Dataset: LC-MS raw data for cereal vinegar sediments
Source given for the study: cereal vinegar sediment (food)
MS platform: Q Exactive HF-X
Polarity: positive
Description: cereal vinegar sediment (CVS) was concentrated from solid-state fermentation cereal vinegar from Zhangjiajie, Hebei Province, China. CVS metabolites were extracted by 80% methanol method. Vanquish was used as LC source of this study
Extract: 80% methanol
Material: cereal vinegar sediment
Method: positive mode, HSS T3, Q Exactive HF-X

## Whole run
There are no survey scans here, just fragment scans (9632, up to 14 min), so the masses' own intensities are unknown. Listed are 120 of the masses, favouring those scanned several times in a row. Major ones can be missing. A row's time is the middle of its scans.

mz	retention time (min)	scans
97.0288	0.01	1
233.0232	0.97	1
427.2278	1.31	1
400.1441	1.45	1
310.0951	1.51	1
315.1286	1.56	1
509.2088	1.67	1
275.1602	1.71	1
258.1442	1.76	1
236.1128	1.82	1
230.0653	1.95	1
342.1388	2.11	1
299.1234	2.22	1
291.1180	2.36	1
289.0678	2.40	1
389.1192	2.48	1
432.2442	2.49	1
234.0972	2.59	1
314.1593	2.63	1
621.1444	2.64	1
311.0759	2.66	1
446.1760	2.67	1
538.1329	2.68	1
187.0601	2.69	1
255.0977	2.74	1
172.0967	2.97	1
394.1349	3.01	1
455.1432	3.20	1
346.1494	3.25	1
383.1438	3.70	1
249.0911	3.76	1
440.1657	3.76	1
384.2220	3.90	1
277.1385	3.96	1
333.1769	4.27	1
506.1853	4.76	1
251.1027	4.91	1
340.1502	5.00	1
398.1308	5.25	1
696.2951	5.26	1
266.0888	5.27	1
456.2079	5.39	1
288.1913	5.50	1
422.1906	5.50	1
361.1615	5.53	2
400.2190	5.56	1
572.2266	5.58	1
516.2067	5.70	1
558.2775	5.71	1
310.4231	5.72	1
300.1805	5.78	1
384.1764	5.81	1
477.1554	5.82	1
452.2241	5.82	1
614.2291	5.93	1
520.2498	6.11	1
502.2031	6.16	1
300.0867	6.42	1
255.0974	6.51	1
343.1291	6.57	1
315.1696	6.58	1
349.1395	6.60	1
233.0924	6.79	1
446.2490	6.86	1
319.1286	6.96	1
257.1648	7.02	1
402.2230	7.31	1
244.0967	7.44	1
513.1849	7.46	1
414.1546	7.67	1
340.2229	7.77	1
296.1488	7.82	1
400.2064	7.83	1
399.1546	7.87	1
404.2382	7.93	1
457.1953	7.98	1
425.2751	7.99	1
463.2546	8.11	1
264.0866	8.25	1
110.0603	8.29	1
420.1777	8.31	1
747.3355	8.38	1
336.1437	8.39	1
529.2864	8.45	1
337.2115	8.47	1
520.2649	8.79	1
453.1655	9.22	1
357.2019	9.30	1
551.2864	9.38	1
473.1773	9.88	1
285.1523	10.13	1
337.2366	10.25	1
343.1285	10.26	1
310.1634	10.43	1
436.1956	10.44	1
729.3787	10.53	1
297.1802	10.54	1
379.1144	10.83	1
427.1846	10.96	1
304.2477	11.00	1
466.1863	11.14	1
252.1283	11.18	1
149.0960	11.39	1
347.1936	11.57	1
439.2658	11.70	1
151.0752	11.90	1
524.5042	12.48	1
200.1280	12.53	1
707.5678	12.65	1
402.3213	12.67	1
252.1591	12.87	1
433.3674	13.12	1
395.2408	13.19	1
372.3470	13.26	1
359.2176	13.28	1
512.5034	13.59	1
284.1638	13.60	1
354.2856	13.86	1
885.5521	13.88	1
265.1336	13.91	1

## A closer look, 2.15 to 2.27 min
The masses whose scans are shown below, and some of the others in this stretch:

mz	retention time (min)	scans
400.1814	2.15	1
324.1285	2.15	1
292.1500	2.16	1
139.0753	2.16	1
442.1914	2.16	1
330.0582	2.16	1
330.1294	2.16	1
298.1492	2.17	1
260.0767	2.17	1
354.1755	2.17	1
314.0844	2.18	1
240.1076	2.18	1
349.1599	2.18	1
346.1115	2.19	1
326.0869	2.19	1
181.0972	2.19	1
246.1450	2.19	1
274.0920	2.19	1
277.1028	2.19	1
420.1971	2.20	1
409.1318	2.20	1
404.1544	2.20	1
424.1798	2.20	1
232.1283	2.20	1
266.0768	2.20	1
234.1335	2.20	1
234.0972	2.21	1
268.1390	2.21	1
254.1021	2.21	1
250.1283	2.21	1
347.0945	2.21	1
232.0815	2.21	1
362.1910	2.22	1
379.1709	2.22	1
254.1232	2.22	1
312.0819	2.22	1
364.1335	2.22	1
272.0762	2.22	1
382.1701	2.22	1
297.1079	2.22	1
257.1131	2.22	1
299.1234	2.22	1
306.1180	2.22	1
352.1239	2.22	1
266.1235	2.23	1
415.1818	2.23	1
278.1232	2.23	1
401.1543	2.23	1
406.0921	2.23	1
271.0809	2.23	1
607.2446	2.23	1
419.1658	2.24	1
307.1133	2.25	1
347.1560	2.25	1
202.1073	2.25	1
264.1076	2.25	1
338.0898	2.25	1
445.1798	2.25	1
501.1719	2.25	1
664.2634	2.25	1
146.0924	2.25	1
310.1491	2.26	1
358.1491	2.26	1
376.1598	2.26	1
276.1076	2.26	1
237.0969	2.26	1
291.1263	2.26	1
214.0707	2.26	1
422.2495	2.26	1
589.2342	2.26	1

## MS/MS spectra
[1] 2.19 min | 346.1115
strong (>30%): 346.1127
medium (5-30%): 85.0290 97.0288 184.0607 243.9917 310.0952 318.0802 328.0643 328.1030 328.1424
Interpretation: Tentative composition C12H21NNaO9+. Another ion of the same compound would help confirm this.

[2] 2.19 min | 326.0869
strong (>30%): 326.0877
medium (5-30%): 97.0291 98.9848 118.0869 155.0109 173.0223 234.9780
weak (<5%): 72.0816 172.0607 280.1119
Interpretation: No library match. No formula scored well. By mass alone: 118.0869 C5H12NO2+, 97.0291 C5H5O2+, 72.0816 C4H10N+.

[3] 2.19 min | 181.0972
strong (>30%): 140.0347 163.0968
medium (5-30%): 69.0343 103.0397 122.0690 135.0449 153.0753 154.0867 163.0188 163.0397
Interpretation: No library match. No formula scored well. Losses from the precursor: HCN to 154.0867. By mass alone: 154.0867 C8H12NO2+, 69.0343 C4H5O+.

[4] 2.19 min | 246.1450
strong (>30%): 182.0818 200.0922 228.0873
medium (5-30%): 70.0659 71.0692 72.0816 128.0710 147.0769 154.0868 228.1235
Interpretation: Fragment formulas: 200.0922 C9H14NO4+, 182.0818 C9H12NO3+, 154.0868 C8H12NO2+, 147.0769 C5H11N2O3+, 72.0816 C4H10N+, 70.0659 C4H8N+. Tentative composition C10H20N3O4+.
Candidates for C10H19N3O4 [M+H]+, with the chance of each: H-Val-Gln-OH, CC(C)C(N)C(=O)NC(CCC(N)=O)C(=O)O: 10%; something else: 90%

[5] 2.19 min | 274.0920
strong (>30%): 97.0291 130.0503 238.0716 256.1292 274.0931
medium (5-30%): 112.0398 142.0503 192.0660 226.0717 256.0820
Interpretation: Fragment formulas: 238.0716 C11H12NO5+, 130.0503 C5H8NO3+. The ion is C11H16NO7+. Class: Carboxylic acids and derivatives.

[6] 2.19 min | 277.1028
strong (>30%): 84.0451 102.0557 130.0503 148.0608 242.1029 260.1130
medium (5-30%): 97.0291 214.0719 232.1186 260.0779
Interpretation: Assigned product ions: 260.0779 C10H14NO7+, 214.0719 C9H12NO5+, 148.0608 C5H10NO4+, 130.0503 C5H8NO3+, 102.0557 C4H8NO2+, 84.0451 C4H6NO+. The ion is C10H17N2O7+. Class: Carboxylic acids and derivatives.

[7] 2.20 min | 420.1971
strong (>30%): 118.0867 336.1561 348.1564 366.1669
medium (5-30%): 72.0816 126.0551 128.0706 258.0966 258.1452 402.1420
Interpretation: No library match. Candidate ion formulas, none certain: C17H30N3O9+ 0.49. Losses from the precursor: 3 H2O to 366.1669, C6H10O5 to 258.1452. By mass alone: 126.0551 C6H8NO2+, 118.0867 C5H12NO2+, 72.0816 C4H10N+.

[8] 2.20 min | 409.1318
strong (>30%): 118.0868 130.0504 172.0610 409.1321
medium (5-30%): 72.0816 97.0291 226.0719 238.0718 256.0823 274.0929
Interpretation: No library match. No formula scored well. By mass alone: 130.0504 C5H8NO3+, 118.0868 C5H12NO2+, 97.0291 C5H5O2+, 72.0816 C4H10N+.

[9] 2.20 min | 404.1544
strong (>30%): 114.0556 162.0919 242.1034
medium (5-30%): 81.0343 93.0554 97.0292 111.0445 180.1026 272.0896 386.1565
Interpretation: Peaks explained: 242.1034 C11H16NO5+, 180.1026 C10H14NO2+, 162.0919 C10H12NO+, 114.0556 C5H8NO2+, 111.0445 C6H7O2+, 97.0292 C5H5O2+. Tentative composition C17H26NO10+.

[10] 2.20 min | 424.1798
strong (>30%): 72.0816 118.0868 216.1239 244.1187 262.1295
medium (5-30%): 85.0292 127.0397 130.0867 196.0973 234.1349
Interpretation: Peaks explained: 262.1295 C11H20NO6+, 244.1187 C11H18NO5+, 118.0868 C5H12NO2+. The ion is C17H30NO11+.

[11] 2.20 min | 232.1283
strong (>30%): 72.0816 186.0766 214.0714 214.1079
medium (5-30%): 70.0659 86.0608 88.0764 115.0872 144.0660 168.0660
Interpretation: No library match. No formula scored well. By mass alone: 144.0660 C6H10NO3+, 115.0872 C5H11N2O+, 86.0608 C4H8NO+, 72.0816 C4H10N+, 70.0659 C4H8N+.

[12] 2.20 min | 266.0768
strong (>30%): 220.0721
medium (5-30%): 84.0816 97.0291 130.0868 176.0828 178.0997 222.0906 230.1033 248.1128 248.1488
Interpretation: Fragments: 220.0721 C10H10N3O3+, 176.0828 C9H10N3O+, 97.0291 C5H5O2+. Precursor ion composition C11H12N3O5+; no structure assigned.

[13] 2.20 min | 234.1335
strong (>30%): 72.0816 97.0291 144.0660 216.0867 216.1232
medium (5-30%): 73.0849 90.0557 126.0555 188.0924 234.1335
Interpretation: The ion is C10H20NO5+.

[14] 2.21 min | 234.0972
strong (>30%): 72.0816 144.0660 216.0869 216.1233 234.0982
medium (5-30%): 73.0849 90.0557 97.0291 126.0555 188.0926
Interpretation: The ion is C9H16NO6+.

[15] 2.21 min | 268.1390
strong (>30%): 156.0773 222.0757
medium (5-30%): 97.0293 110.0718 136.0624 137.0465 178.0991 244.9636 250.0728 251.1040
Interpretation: The ion is C10H22NO7+. Another ion of the same compound would help confirm this.

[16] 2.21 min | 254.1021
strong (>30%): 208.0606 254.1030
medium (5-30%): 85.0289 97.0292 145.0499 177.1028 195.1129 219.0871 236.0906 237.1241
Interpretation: Fragments: 208.0606 C10H10NO4+, 145.0499 C6H9O4+. Tentative composition C12H16NO5+.

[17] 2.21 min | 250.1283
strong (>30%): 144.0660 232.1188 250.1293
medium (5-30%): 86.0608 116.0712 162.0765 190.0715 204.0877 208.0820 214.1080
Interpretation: Assigned product ions: 232.1188 C10H18NO5+, 214.1080 C10H16NO4+, 204.0877 C8H14NO5+, 190.0715 C7H12NO5+, 144.0660 C6H10NO3+, 116.0712 C5H10NO2+. Ion C10H20NO6+, likely [M+H]+ of C10H19NO6; structure open.

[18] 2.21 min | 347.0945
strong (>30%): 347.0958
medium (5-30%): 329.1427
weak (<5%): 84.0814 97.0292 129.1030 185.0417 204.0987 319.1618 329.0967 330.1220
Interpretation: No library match. No formula scored well. Losses from the precursor: C6H10O5 to 185.0417. By mass alone: 129.1030 C6H13N2O+, 97.0292 C5H5O2+, 84.0814 C5H10N+. Possible markers: 84.0814 (lysine or pipecolate immonium).

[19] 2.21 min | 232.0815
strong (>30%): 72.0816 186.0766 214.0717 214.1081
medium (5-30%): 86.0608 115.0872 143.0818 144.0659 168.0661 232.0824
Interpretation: Assigned ions: 214.0717 C9H12NO5+, 186.0766 C8H12NO4+, 72.0816 C4H10N+. The ion is C9H14NO6+. Class: Carboxylic acids and derivatives.

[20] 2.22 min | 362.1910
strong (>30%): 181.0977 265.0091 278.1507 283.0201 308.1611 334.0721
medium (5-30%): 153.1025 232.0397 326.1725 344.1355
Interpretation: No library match. No formula scored well. Losses from the precursor: 2 H2O to 326.1725, 3 H2O to 308.1611. By mass alone: 153.1025 C8H13N2O+.

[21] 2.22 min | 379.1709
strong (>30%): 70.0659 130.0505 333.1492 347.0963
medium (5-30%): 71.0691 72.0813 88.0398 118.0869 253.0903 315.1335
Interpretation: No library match. No formula scored well. By mass alone: 130.0505 C5H8NO3+, 118.0869 C5H12NO2+, 88.0398 C3H6NO2+, 72.0813 C4H10N+, 70.0659 C4H8N+. Possible markers: 70.0659 (proline immonium).

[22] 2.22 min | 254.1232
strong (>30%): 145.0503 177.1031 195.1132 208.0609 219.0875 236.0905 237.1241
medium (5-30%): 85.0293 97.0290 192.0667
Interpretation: The ion is C9H20NO7+. Another ion of the same compound would help confirm this.

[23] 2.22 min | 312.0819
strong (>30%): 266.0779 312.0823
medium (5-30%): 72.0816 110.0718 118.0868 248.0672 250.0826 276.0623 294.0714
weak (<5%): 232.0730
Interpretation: Peaks explained: 266.0779 C11H12N3O5+, 72.0816 C4H10N+. C12H14N3O7+ fits the precursor's mass; [M+H]+ of C12H13N3O7. Structure not assigned.

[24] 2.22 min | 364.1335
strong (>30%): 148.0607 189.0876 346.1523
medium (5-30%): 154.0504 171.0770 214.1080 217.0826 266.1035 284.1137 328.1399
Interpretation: Fragment formulas: 217.0826 C8H13N2O5+, 189.0876 C7H13N2O4+, 171.0770 C7H11N2O3+, 148.0607 C5H10NO4+. [M+H]+ of C13H21N3O9; a weak lead is Ser-Glu-Glu, NC(CO)C(=O)NC(CCC(=O)O)C(=O)NC(CCC(=O)O)C(=O)O or something close to it.

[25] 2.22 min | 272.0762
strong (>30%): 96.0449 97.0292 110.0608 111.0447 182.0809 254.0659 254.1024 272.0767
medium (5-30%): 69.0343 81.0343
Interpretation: Fragment formulas: 111.0447 C6H7O2+, 110.0608 C6H8NO+, 97.0292 C5H5O2+, 96.0449 C5H6NO+, 81.0343 C5H5O+, 69.0343 C4H5O+. Tentative composition C11H14NO7+.

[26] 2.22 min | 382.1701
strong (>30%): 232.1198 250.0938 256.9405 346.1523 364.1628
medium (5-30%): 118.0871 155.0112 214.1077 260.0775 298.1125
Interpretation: Fragments: 364.1628 C15H26NO9+, 346.1523 C15H24NO8+, 250.0938 C9H16NO7+, 232.1198 C10H18NO5+. Tentative composition C15H28NO10+.

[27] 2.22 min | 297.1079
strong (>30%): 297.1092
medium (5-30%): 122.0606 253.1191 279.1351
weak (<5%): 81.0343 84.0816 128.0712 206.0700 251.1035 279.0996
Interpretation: Fragments: 253.1191 C12H17N2O4+, 122.0606 C7H8NO+, 84.0816 C5H10N+. Ion C13H17N2O6+, likely [M+H]+ of C13H16N2O6; structure open.

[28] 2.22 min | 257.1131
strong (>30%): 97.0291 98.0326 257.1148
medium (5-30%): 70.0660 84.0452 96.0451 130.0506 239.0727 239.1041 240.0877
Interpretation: Fragments: 239.1041 C11H15N2O4+, 130.0506 C5H8NO3+, 97.0291 C5H5O2+, 96.0451 C5H6NO+, 84.0452 C4H6NO+, 70.0660 C4H8N+. The ion is C11H17N2O5+.

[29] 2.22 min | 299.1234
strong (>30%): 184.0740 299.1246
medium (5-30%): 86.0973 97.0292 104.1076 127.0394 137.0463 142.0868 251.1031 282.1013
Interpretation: Peaks explained: 251.1031 C12H15N2O4+, 142.0868 C7H12NO2+, 104.1076 C5H14NO+, 97.0292 C5H5O2+. Formula only (level 4): ion C13H19N2O6+; adduct uncertain.

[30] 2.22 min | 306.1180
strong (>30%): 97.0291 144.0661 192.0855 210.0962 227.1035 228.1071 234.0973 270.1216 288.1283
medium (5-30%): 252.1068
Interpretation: The ion is C12H20NO8+. A better scan would help confirm this.

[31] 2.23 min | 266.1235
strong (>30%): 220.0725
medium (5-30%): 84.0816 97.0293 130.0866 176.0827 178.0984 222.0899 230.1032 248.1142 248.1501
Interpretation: Fragments: 248.1142 C10H18NO6+, 84.0816 C5H10N+. Ion C10H20NO7+, likely [M+H]+ of C10H19NO7; structure open. Some main peaks are unassigned, so the spectrum may be mixed.

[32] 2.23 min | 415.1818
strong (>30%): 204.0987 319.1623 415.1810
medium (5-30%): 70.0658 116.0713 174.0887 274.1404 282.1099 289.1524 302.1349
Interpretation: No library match. Candidate ion formulas, none certain: C17H27N4O8+ 0.54. Top candidate: [M+H]+ of C17H26N4O8. Assuming C17H27N4O8+: fragment formulas: 319.1623 C12H23N4O6+, 282.1099 C12H16N3O5+, 204.0987 C7H14N3O4+.

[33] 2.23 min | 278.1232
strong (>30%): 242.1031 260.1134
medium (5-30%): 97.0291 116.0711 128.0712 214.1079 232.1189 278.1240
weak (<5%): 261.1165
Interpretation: Peaks explained: 260.1134 C11H18NO6+, 242.1031 C11H16NO5+, 232.1189 C10H18NO5+, 214.1079 C10H16NO4+, 128.0712 C6H10NO2+, 116.0711 C5H10NO2+. Ion C11H20NO7+, likely [M+H]+ of C11H19NO7; structure open. Class: Carboxylic acids and derivatives.
Candidates for C11H19NO7 [M+H]+, with the chance of each: N-(1-Deoxy-1-fructosyl)proline, O=C(O)C1CCCN1CC1(O)OC(CO)C(O)C1O: 27%; O=C(O)C1CCCN1CC1(O)OCC(O)C(O)C1O: 16%; O=C(OCC1OC(O)C(O)C(O)C1O)C1CCCN1: 4%; O=CC(O)C(O)C(O)C(O)CN1CCCC1C(=O)O (in silico): 4%; something else: 49%

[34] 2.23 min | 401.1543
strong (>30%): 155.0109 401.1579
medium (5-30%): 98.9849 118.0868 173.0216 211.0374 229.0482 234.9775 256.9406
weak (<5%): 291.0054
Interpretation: Tentative composition C17H25N2O9+. Another ion of the same compound would help confirm this. Some main peaks are unassigned, so the spectrum may be mixed.

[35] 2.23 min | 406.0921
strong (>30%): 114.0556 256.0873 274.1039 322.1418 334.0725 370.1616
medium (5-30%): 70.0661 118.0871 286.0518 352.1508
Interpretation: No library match. No formula scored well. By mass alone: 118.0871 C5H12NO2+, 114.0556 C5H8NO2+.

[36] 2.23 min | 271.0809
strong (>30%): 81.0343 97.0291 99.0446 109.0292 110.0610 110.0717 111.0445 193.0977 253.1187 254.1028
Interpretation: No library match. No formula scored well. Losses from the precursor: C6H10O5 to 109.0292. By mass alone: 111.0445 C6H7O2+, 110.0717 C5H8N3+, 109.0292 C6H5O2+, 97.0291 C5H5O2+, 81.0343 C5H5O+. Possible markers: 110.0717 (histidine immonium).

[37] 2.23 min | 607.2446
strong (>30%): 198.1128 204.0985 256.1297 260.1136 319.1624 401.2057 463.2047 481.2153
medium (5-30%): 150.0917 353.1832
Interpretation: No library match. Candidate ion formulas, none certain: C24H39N4O14+ 0.37. By mass alone: 150.0917 C9H12NO+.

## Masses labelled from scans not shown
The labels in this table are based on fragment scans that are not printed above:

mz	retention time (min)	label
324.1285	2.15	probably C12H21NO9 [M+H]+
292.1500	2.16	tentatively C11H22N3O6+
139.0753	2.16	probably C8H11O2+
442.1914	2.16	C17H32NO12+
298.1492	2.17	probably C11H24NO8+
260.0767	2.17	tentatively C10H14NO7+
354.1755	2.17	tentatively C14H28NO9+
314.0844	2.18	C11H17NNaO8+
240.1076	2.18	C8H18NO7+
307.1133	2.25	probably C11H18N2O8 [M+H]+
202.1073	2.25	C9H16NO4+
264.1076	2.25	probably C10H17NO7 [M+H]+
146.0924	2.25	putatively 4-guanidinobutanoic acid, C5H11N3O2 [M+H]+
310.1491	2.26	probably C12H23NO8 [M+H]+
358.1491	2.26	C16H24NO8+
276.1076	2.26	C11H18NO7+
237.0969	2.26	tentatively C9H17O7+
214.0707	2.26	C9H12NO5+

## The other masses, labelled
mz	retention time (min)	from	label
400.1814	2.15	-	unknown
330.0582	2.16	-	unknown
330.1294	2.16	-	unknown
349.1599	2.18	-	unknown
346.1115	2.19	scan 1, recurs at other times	tentatively C12H21NNaO9+ (perhaps background, or a peak's tail)
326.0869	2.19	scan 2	unknown
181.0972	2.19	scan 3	unknown
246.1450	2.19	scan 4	tentatively C10H20N3O4+
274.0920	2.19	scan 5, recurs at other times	C11H16NO7+ (perhaps background, or a peak's tail)
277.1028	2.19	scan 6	C10H17N2O7+
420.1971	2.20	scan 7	unknown
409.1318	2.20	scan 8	unknown
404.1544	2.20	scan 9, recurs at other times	tentatively C17H26NO10+ (perhaps background, or a peak's tail)
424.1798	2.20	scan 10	C17H30NO11+
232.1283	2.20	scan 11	unknown
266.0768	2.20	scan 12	C11H12N3O5+
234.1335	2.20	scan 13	C10H20NO5+
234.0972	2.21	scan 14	C9H16NO6+
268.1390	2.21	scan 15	probably C10H22NO7+
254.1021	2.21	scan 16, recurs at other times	tentatively C12H16NO5+ (perhaps background, or a peak's tail)
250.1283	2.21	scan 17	probably C10H19NO6 [M+H]+
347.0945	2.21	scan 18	unknown
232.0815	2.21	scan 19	C9H14NO6+
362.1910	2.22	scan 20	unknown
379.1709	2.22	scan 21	unknown
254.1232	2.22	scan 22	probably C9H20NO7+
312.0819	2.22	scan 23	probably C12H13N3O7 [M+H]+
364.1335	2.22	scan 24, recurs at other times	tentatively Ser-Glu-Glu or an isomer, C13H21N3O9 [M+H]+ (perhaps background, or a peak's tail)
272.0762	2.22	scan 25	tentatively C11H14NO7+
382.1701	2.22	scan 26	tentatively C15H28NO10+
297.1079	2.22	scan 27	probably C13H16N2O6 [M+H]+
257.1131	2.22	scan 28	C11H17N2O5+
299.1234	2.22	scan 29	C13H19N2O6+
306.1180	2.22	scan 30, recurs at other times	probably C12H20NO8+ (perhaps background, or a peak's tail)
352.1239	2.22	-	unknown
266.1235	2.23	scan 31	probably C10H19NO7 [M+H]+ (the spectrum may be mixed)
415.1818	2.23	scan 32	unknown
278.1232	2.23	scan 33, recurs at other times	probably C11H19NO7 [M+H]+ (perhaps background, or a peak's tail)
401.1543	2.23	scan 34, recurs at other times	tentatively C17H25N2O9+ (the spectrum may be mixed) (perhaps background, or a peak's tail)
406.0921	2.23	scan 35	unknown
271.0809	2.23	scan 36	unknown
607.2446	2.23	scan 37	unknown
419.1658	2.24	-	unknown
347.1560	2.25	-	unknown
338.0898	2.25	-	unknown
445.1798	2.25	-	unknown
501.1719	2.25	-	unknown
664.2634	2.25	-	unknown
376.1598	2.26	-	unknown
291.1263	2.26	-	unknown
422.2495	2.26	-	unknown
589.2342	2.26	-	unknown